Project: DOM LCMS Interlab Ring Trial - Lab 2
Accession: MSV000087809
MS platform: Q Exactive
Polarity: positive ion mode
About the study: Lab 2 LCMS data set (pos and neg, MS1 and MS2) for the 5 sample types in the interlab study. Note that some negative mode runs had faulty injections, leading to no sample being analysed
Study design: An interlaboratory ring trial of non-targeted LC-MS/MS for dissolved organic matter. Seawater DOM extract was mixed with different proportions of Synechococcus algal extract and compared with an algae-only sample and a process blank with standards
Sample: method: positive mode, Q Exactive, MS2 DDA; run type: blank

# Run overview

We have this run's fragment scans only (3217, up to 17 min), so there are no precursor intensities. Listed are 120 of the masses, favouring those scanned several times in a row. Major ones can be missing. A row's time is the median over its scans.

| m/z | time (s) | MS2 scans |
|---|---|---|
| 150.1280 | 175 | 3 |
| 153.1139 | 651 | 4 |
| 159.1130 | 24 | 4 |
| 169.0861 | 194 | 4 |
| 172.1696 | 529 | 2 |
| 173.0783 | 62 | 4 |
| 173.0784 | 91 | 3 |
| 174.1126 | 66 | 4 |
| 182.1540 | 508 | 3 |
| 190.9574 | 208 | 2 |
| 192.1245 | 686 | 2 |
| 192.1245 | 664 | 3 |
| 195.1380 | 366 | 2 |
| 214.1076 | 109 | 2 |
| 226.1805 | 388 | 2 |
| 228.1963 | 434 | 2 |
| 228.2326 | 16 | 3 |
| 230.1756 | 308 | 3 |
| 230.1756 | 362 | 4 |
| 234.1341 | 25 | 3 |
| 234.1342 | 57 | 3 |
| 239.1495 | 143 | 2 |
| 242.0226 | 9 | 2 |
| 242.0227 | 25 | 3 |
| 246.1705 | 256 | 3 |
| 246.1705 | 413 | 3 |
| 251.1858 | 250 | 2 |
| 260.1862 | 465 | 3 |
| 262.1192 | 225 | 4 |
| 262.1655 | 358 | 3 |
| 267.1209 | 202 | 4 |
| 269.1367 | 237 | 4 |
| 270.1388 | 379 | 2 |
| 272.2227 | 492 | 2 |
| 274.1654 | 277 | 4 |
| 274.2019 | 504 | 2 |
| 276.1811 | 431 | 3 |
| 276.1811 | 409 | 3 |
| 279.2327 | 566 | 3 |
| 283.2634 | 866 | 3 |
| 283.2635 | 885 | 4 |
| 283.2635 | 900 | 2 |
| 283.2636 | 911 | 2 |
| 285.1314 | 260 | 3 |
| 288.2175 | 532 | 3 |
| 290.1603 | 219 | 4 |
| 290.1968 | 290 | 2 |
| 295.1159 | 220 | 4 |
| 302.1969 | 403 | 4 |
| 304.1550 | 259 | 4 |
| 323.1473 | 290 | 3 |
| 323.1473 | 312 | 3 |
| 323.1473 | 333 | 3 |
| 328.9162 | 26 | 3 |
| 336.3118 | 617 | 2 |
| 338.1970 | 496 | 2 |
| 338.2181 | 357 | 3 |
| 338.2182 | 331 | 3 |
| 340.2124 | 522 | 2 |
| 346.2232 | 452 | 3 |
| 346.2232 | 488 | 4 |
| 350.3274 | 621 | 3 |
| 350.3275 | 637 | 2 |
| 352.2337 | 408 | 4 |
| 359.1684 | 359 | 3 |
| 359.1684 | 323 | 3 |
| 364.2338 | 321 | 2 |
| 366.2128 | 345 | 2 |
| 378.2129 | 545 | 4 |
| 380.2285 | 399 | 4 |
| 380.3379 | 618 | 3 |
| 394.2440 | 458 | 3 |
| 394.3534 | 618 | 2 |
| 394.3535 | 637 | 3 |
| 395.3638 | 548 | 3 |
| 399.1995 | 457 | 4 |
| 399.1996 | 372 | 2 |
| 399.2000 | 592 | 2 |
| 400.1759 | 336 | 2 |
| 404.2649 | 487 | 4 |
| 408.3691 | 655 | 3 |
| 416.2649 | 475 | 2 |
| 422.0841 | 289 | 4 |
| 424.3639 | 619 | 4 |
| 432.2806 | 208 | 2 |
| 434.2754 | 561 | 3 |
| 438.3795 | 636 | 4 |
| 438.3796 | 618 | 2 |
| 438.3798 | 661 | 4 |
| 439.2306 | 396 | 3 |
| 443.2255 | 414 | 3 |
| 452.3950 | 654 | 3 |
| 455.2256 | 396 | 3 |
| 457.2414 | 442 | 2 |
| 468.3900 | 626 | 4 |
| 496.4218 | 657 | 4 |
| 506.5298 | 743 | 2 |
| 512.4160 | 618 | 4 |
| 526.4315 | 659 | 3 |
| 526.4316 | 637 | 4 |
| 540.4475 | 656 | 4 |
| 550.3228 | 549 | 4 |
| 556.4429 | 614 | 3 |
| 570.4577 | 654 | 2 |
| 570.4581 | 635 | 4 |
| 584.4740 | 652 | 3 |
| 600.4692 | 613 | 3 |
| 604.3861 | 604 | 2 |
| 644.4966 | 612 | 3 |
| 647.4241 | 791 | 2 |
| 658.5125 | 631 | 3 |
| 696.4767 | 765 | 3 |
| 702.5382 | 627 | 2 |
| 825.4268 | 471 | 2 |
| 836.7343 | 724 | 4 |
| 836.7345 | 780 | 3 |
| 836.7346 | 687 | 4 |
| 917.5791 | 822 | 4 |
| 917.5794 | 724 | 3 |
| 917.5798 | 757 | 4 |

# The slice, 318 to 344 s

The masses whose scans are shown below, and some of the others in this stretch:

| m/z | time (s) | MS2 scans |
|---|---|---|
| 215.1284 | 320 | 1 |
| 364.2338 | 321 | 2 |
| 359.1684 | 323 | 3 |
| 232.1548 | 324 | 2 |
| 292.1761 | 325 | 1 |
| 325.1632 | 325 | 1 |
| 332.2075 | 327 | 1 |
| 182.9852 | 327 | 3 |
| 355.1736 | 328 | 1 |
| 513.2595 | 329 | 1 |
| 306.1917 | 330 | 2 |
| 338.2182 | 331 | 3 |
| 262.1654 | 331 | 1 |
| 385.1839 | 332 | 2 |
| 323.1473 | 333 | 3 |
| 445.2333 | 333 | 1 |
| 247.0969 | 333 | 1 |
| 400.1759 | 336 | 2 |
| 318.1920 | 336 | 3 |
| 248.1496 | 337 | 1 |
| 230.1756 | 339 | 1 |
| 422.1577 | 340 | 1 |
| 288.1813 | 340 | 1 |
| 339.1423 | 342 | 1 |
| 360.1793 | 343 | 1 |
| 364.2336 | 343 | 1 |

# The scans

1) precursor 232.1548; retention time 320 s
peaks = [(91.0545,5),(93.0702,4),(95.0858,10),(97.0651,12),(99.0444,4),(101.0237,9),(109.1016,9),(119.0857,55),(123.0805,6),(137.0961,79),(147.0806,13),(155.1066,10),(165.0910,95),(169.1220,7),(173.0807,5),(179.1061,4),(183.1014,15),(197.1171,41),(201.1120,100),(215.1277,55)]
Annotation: The ion is C11H22NO4+.
Assigned peaks:
  91.0545 C7H7+
  93.0702 C7H9+
  95.0858 C7H11+ loss of C4H11NO4
  97.0651 C6H9O+ loss of C5H13NO3
  101.0237 C4H5O3+ loss of C7H17NO
  109.1016 C8H13+ loss of C3H9NO4
  119.0857 C9H11+
  147.0806 C10H11O+
  155.1066 C9H15O2+ loss of C2H7NO2
  165.0910 C10H13O2+
  169.1220 C10H17O2+ loss of CH5NO2
  173.0807 C8H13O4+ loss of C3H9N
  179.1061 C11H15O2+ loss of 2 H2O + NH3
  183.1014 C10H15O3+
  197.1171 C11H17O3+ loss of H2O + NH3
  201.1120 C10H17O4+ loss of CH5N
  215.1277 C11H19O4+ loss of NH3

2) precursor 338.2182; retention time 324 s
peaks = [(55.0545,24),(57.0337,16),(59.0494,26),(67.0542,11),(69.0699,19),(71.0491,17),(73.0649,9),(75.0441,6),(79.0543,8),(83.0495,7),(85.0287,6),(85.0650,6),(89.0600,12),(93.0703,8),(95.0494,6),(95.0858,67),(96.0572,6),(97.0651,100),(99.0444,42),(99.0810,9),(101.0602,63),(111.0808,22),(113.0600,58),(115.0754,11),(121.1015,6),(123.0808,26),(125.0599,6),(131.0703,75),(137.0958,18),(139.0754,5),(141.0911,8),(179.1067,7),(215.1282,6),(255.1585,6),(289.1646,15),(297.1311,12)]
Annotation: Ion C15H32NO7+, likely [M+NH4]+ of C15H28O7; structure open.
Assigned peaks:
  55.0545 C4H7+
  57.0337 C3H5O+
  59.0494 C3H7O+
  67.0542 C5H7+
  69.0699 C5H9+
  71.0491 C4H7O+
  73.0649 C4H9O+
  75.0441 C3H7O2+
  79.0543 C6H7+
  83.0495 C5H7O+
  85.0287 C4H5O2+
  85.0650 C5H9O+
  89.0600 C4H9O2+
  93.0703 C7H9+
  95.0494 C6H7O+
  95.0858 C7H11+
  97.0651 C6H9O+
  99.0444 C5H7O2+
  99.0810 C6H11O+
  101.0602 C5H9O2+
  111.0808 C7H11O+
  113.0600 C6H9O2+
  115.0754 C6H11O2+
  125.0599 C7H9O2+
  131.0703 C6H11O3+
  139.0754 C8H11O2+
  141.0911 C8H13O2+
  179.1067 C11H15O2+
  255.1585 C14H23O4+
  289.1646 C14H25O6+

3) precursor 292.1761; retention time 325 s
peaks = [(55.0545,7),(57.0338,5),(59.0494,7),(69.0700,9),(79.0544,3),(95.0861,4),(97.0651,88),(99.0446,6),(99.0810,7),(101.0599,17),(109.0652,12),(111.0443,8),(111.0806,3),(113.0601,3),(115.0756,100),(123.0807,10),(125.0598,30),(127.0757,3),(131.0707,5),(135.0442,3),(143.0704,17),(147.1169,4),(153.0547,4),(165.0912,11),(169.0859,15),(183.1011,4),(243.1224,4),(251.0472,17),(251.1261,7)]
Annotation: Ion C13H26NO6+, likely [M+NH4]+ of C13H22O6; structure open.
Assigned peaks:
  55.0545 C4H7+
  57.0338 C3H5O+
  59.0494 C3H7O+
  69.0700 C5H9+
  95.0861 C7H11+ loss of C6H15NO6
  97.0651 C6H9O+ loss of C7H17NO5
  99.0446 C5H7O2+ loss of C8H19NO4
  99.0810 C6H11O+ loss of C7H15NO5
  101.0599 C5H9O2+ loss of C8H17NO4
  109.0652 C7H9O+
  111.0443 C6H7O2+
  115.0756 C6H11O2+ loss of C7H15NO4
  125.0598 C7H9O2+
  131.0707 C6H11O3+ loss of C7H15NO3
  143.0704 C7H11O3+ loss of C6H15NO3
  165.0912 C10H13O2+

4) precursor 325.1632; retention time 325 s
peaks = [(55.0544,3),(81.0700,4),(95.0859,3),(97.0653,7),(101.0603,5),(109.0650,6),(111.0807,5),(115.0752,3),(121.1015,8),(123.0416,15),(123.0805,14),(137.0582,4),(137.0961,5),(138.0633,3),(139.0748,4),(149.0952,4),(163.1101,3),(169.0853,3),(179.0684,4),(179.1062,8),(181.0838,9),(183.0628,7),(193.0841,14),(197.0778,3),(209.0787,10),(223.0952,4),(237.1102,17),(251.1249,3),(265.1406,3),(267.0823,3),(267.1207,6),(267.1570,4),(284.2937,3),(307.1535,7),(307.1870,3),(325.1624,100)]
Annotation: Tentative composition C15H26NaO6+.
Assigned peaks:
  55.0544 C4H7+
  81.0700 C6H9+
  95.0859 C7H11+
  97.0653 C6H9O+
  101.0603 C5H9O2+
  109.0650 C7H9O+
  111.0807 C7H11O+
  115.0752 C6H11O2+
  123.0416 C5H8NaO2+
  137.0582 C6H10NaO2+ loss of C9H16O4
  139.0748 C8H11O2+ loss of C7H15NaO4
  163.1101 C9H16NaO+ loss of C6H10O5
  169.0853 C9H13O3+ loss of C6H13NaO3
  179.0684 C8H12NaO3+ loss of C7H14O3
  179.1062 C11H15O2+
  181.0838 C8H14NaO3+ loss of C7H12O3
  183.0628 C7H12NaO4+ loss of C8H14O2
  193.0841 C9H14NaO3+ loss of C6H12O3
  197.0778 C8H14NaO4+ loss of C7H12O2
  209.0787 C9H14NaO4+ loss of C6H12O2
  223.0952 C10H16NaO4+ loss of C5H10O2
  237.1102 C11H18NaO4+ loss of C4H8O2
  251.1249 C12H20NaO4+ loss of C3H6O2
  265.1406 C13H22NaO4+ loss of C2H4O2
  267.1207 C12H20NaO5+ loss of C3H6O
  267.1570 C13H24NaO4+ loss of C2H2O2
  325.1624 C15H26NaO6+ precursor

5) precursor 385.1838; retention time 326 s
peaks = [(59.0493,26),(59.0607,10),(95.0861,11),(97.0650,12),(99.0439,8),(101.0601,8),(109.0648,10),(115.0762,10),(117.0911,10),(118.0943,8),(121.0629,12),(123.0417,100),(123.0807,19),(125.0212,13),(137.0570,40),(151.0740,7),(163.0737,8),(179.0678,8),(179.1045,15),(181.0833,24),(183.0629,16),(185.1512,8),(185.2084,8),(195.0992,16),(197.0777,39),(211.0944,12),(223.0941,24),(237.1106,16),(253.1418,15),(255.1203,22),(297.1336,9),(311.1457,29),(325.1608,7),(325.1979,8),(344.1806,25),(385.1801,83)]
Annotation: Precursor loses C5H8O4 to 253.1418. Fragments with one fitting formula: 117.0911 C6H13O2+, 109.0648 C7H9O+, 101.0601 C5H9O2+, 97.0650 C6H9O+, 95.0861 C7H11+, 59.0607 C2H7N2+, 59.0493 C3H7O+. Candidate ion formulas, none certain: C15H25N6O6+ 0.11. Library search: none.

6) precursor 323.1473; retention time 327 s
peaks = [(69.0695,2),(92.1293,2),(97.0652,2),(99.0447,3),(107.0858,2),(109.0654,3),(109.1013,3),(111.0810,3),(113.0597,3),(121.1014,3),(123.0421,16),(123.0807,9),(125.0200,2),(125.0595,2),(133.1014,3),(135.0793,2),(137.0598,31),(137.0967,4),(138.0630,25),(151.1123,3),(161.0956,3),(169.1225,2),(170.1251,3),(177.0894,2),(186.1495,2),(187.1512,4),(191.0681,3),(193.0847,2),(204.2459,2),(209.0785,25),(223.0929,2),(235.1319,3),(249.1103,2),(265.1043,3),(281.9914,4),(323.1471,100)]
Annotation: Tentative composition C15H24NaO6+.
Assigned peaks:
  69.0695 C5H9+
  97.0652 C6H9O+
  99.0447 C5H7O2+
  107.0858 C8H11+
  109.0654 C7H9O+
  109.1013 C8H13+
  111.0810 C7H11O+
  113.0597 C6H9O2+
  123.0421 C5H8NaO2+
  125.0595 C7H9O2+ loss of C8H15NaO4
  133.1014 C10H13+ loss of C5H11NaO6
  137.0598 C8H9O2+ loss of C7H15NaO4
  151.1123 C10H15O+ loss of C5H9NaO5
  161.0956 C11H13O+
  169.1225 C10H17O2+ loss of C5H7NaO4
  177.0894 C9H14NaO2+ loss of C6H10O4
  191.0681 C9H12NaO3+ loss of C6H12O3
  193.0847 C9H14NaO3+ loss of C6H10O3
  209.0785 C9H14NaO4+ loss of C6H10O2
  249.1103 C12H18NaO4+ loss of C3H6O2
  265.1043 C12H18NaO5+ loss of C3H6O
  323.1471 C15H24NaO6+ precursor

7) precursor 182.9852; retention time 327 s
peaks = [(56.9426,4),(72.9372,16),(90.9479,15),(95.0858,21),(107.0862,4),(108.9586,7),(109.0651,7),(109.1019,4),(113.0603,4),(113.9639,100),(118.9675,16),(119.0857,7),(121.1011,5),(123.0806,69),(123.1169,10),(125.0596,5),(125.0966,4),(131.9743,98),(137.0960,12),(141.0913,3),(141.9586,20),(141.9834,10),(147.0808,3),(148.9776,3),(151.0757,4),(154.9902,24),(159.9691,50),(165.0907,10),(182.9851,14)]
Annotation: Reads as inorganic or metal-containing ion.

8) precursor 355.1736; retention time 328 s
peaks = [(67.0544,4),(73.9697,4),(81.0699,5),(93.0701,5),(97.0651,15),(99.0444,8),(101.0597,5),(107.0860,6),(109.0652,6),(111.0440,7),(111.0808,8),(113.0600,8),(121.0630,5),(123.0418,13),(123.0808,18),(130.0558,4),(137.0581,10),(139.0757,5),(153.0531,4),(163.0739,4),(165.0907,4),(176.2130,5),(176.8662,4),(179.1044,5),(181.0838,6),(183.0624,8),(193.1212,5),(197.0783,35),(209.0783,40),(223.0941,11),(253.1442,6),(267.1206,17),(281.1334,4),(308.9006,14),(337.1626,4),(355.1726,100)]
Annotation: Ion C16H28NaO7+, likely [M+Na]+ of C16H28O7; structure open.
Assigned peaks:
  67.0544 C5H7+
  81.0699 C6H9+
  93.0701 C7H9+
  97.0651 C6H9O+
  99.0444 C5H7O2+
  101.0597 C5H9O2+
  107.0860 C8H11+
  109.0652 C7H9O+
  111.0440 C6H7O2+
  111.0808 C7H11O+
  113.0600 C6H9O2+
  121.0630 C6H10NaO+
  123.0418 C5H8NaO2+
  137.0581 C6H10NaO2+
  139.0757 C8H11O2+
  153.0531 C6H10NaO3+
  163.0739 C8H12NaO2+ loss of C8H16O5
  165.0907 C10H13O2+
  179.1044 C9H16NaO2+ loss of C7H12O5
  181.0838 C8H14NaO3+ loss of C8H14O4
  183.0624 C7H12NaO4+ loss of C9H16O3
  197.0783 C8H14NaO4+ loss of C8H14O3
  209.0783 C9H14NaO4+ loss of C7H14O3
  223.0941 C10H16NaO4+ loss of C6H12O3
  253.1442 C14H21O4+
  267.1206 C12H20NaO5+ loss of C4H8O2
  337.1626 C16H26NaO6+ loss of H2O
  355.1726 C16H28NaO7+ precursor

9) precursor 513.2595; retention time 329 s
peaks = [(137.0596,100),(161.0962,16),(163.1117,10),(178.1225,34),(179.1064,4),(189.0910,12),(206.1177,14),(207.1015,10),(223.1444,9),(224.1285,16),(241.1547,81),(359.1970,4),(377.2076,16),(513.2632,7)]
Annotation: Ion C28H37N2O7+, likely [M+H]+ of C28H36N2O7; structure open.
Assigned peaks:
  137.0596 C8H9O2+
  161.0962 C11H13O+
  163.1117 C11H15O+
  178.1225 C11H16NO+
  189.0910 C12H13O2+
  206.1177 C12H16NO2+
  207.1015 C12H15O3+
  223.1444 C12H19N2O2+
  224.1285 C12H18NO3+
  241.1547 C12H21N2O3+
  359.1970 C20H27N2O4+ loss of C8H10O3
  377.2076 C20H29N2O5+ loss of C8H8O2
  513.2632 C28H37N2O7+ precursor

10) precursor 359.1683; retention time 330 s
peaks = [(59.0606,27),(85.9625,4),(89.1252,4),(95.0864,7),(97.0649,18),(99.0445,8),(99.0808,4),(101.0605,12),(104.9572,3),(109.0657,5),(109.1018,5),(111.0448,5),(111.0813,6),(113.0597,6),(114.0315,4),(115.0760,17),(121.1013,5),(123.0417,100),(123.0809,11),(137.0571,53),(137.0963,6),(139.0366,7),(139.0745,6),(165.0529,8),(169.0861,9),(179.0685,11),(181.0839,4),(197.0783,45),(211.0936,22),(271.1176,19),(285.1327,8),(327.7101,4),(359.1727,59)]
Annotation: Fragments with one fitting formula: 115.0760 C6H11O2+, 113.0597 C6H9O2+, 101.0605 C5H9O2+, 99.0445 C5H7O2+, 97.0649 C6H9O+, 59.0606 C2H7N2+. Candidate ion formulas, none certain: C15H28NaO8+ 0.24. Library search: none.

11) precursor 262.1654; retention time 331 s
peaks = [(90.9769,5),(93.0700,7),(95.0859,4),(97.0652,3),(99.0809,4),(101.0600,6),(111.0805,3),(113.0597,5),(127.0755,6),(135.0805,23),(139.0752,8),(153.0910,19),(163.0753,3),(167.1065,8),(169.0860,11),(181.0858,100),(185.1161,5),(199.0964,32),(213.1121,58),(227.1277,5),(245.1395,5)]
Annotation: Ion C12H24NO5+, likely [M+NH4]+ of C12H20O5; structure open.
Assigned peaks:
  93.0700 C7H9+
  99.0809 C6H11O+ loss of C6H13NO4
  101.0600 C5H9O2+ loss of C7H15NO3
  113.0597 C6H9O2+ loss of C6H15NO3
  127.0755 C7H11O2+ loss of C5H13NO3
  135.0805 C9H11O+
  139.0752 C8H11O2+
  153.0910 C9H13O2+
  167.1065 C10H15O2+
  169.0860 C9H13O3+
  181.0858 C10H13O3+
  199.0964 C10H15O4+
  213.1121 C11H17O4+
  227.1277 C12H19O4+ loss of H2O + NH3
  245.1395 C12H21O5+ loss of NH3

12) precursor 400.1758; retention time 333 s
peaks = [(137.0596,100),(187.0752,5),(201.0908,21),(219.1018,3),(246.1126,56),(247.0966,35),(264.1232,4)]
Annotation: The ion is C22H26NO6+.
Assigned peaks:
  137.0596 C8H9O2+
  187.0752 C12H11O2+
  201.0908 C13H13O2+ loss of C9H13NO4
  246.1126 C14H16NO3+ loss of C8H10O3
  247.0966 C14H15O4+ loss of C8H11NO2
  264.1232 C14H18NO4+ loss of C8H8O2

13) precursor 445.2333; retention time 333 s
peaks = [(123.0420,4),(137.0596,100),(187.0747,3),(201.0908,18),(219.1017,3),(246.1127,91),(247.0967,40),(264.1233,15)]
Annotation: Tentative composition C24H33N2O6+.
Assigned peaks:
  137.0596 C8H9O2+
  201.0908 C13H13O2+
  246.1127 C14H16NO3+ loss of C10H17NO3
  247.0967 C14H15O4+ loss of C10H18N2O2
  264.1233 C14H18NO4+ loss of C10H15NO2

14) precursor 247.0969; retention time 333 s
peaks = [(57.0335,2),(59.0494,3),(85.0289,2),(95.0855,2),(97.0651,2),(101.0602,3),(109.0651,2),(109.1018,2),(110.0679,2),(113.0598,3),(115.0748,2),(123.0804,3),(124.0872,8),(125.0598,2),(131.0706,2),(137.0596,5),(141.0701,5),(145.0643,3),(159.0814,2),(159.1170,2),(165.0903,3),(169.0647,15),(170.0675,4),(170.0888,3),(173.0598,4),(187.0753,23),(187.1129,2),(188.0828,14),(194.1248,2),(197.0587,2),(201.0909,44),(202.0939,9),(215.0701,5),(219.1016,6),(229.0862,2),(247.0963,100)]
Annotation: The ion is C14H15O4+.
Assigned peaks:
  57.0335 C3H5O+ loss of C11H10O3
  59.0494 C3H7O+ loss of C11H8O3
  85.0289 C4H5O2+ loss of C10H10O2
  97.0651 C6H9O+ loss of C8H6O3
  101.0602 C5H9O2+ loss of C9H6O2
  109.0651 C7H9O+ loss of C7H6O3
  113.0598 C6H9O2+ loss of C8H6O2
  115.0748 C6H11O2+ loss of C8H4O2
  131.0706 C6H11O3+ loss of C8H4O
  137.0596 C8H9O2+ loss of C6H6O2
  141.0701 C11H9+ loss of C3H6O4
  145.0643 C10H9O+ loss of C4H6O3
  165.0903 C10H13O2+ loss of C4H2O2
  169.0647 C12H9O+ loss of C2H6O3
  173.0598 C11H9O2+ loss of C3H6O2
  187.0753 C12H11O2+ loss of C2H4O2
  188.0828 C12H12O2+•
  201.0909 C13H13O2+ loss of CH2O2
  215.0701 C13H11O3+ loss of CH4O
  219.1016 C13H15O3+ loss of CO
  229.0862 C14H13O3+ loss of H2O
  247.0963 C14H15O4+ precursor

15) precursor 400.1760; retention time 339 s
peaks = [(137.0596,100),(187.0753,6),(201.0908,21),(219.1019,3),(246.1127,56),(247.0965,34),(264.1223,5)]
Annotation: The ion is C22H26NO6+.
Assigned peaks:
  137.0596 C8H9O2+
  187.0753 C12H11O2+
  201.0908 C13H13O2+ loss of C9H13NO4
  246.1127 C14H16NO3+ loss of C8H10O3
  247.0965 C14H15O4+ loss of C8H11NO2
  264.1223 C14H18NO4+ loss of C8H8O2

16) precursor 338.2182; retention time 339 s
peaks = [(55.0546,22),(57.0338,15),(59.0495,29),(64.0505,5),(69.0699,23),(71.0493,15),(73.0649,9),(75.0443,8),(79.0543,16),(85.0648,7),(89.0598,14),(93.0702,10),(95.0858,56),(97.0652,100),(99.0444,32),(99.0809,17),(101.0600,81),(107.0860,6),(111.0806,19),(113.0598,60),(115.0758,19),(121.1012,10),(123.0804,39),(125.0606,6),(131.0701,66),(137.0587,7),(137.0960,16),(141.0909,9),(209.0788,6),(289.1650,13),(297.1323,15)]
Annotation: Ion C15H32NO7+, likely [M+NH4]+ of C15H28O7; structure open.
Assigned peaks:
  55.0546 C4H7+
  57.0338 C3H5O+
  59.0495 C3H7O+
  69.0699 C5H9+
  71.0493 C4H7O+
  73.0649 C4H9O+
  75.0443 C3H7O2+
  79.0543 C6H7+
  85.0648 C5H9O+
  89.0598 C4H9O2+
  93.0702 C7H9+
  95.0858 C7H11+
  97.0652 C6H9O+
  99.0444 C5H7O2+
  99.0809 C6H11O+
  101.0600 C5H9O2+
  107.0860 C8H11+
  111.0806 C7H11O+
  113.0598 C6H9O2+
  115.0758 C6H11O2+
  125.0606 C7H9O2+
  131.0701 C6H11O3+
  141.0909 C8H13O2+
  289.1650 C14H25O6+

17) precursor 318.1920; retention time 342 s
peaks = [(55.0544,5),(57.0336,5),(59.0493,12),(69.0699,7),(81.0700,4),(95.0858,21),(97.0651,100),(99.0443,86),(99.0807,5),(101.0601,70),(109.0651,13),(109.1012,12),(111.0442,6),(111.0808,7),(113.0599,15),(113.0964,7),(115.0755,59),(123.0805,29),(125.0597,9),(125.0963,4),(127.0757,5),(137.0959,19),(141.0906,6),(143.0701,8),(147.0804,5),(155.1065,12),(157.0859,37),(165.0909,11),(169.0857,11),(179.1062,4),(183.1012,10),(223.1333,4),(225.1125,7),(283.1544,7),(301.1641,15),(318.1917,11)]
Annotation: The ion is C15H28NO6+.
Assigned peaks:
  55.0544 C4H7+
  57.0336 C3H5O+
  59.0493 C3H7O+
  69.0699 C5H9+
  81.0700 C6H9+
  95.0858 C7H11+
  97.0651 C6H9O+
  99.0443 C5H7O2+
  99.0807 C6H11O+
  101.0601 C5H9O2+
  109.0651 C7H9O+
  109.1012 C8H13+
  111.0442 C6H7O2+
  111.0808 C7H11O+
  113.0599 C6H9O2+
  113.0964 C7H13O+
  115.0755 C6H11O2+
  125.0597 C7H9O2+ loss of C8H19NO4
  125.0963 C8H13O+ loss of C7H15NO5
  127.0757 C7H11O2+ loss of C8H17NO4
  141.0906 C8H13O2+ loss of C7H15NO4
  143.0701 C7H11O3+ loss of C8H17NO3
  147.0804 C10H11O+
  155.1065 C9H15O2+ loss of C6H13NO4
  157.0859 C8H13O3+ loss of C7H15NO3
  165.0909 C10H13O2+
  169.0857 C9H13O3+ loss of C6H15NO3
  183.1012 C10H15O3+ loss of C5H13NO3
  223.1333 C13H19O3+
  225.1125 C12H17O4+
  283.1544 C15H23O5+ loss of H2O + NH3
  301.1641 C15H25O6+ loss of NH3
  318.1917 C15H28NO6+ precursor

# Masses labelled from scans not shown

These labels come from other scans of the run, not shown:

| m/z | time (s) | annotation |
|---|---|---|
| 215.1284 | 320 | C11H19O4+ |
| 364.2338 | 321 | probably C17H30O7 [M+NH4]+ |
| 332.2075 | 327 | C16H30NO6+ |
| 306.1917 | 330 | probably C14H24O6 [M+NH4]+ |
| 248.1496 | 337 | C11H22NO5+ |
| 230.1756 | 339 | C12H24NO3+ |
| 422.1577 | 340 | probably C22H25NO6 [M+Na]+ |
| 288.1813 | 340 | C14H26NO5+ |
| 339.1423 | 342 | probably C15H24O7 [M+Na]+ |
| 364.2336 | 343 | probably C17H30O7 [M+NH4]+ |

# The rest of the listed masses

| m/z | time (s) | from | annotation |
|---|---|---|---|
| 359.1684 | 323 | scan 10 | unknown |
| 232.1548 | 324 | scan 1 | C11H22NO4+ |
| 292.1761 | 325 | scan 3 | probably C13H22O6 [M+NH4]+ |
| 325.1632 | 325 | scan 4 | tentatively C15H26NaO6+ |
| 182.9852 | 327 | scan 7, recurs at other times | probably an inorganic or metal-containing ion (perhaps background, or a peak's tail) |
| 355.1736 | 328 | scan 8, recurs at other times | probably C16H28O7 [M+Na]+ (perhaps background, or a peak's tail) |
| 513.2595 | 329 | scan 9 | probably C28H36N2O7 [M+H]+ |
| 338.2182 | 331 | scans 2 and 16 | probably C15H28O7 [M+NH4]+ |
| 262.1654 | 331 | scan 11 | probably C12H20O5 [M+NH4]+ |
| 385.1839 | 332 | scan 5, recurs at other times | unknown (perhaps background, or a peak's tail) |
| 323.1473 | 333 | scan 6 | tentatively C15H24NaO6+ |
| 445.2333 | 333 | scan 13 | tentatively C24H33N2O6+ |
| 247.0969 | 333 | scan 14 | C14H15O4+ |
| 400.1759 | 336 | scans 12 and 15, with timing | probably [M+H]+ of the molecule that gives 422.1577 (C22H25NO6) |
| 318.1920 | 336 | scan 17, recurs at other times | C15H28NO6+ (perhaps background, or a peak's tail) |
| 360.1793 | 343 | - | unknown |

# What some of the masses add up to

- At 340 s, 2 masses probably come from one molecule, C22H25NO6: 422.1577 [M+Na]+ and 400.1759 [M+H]+.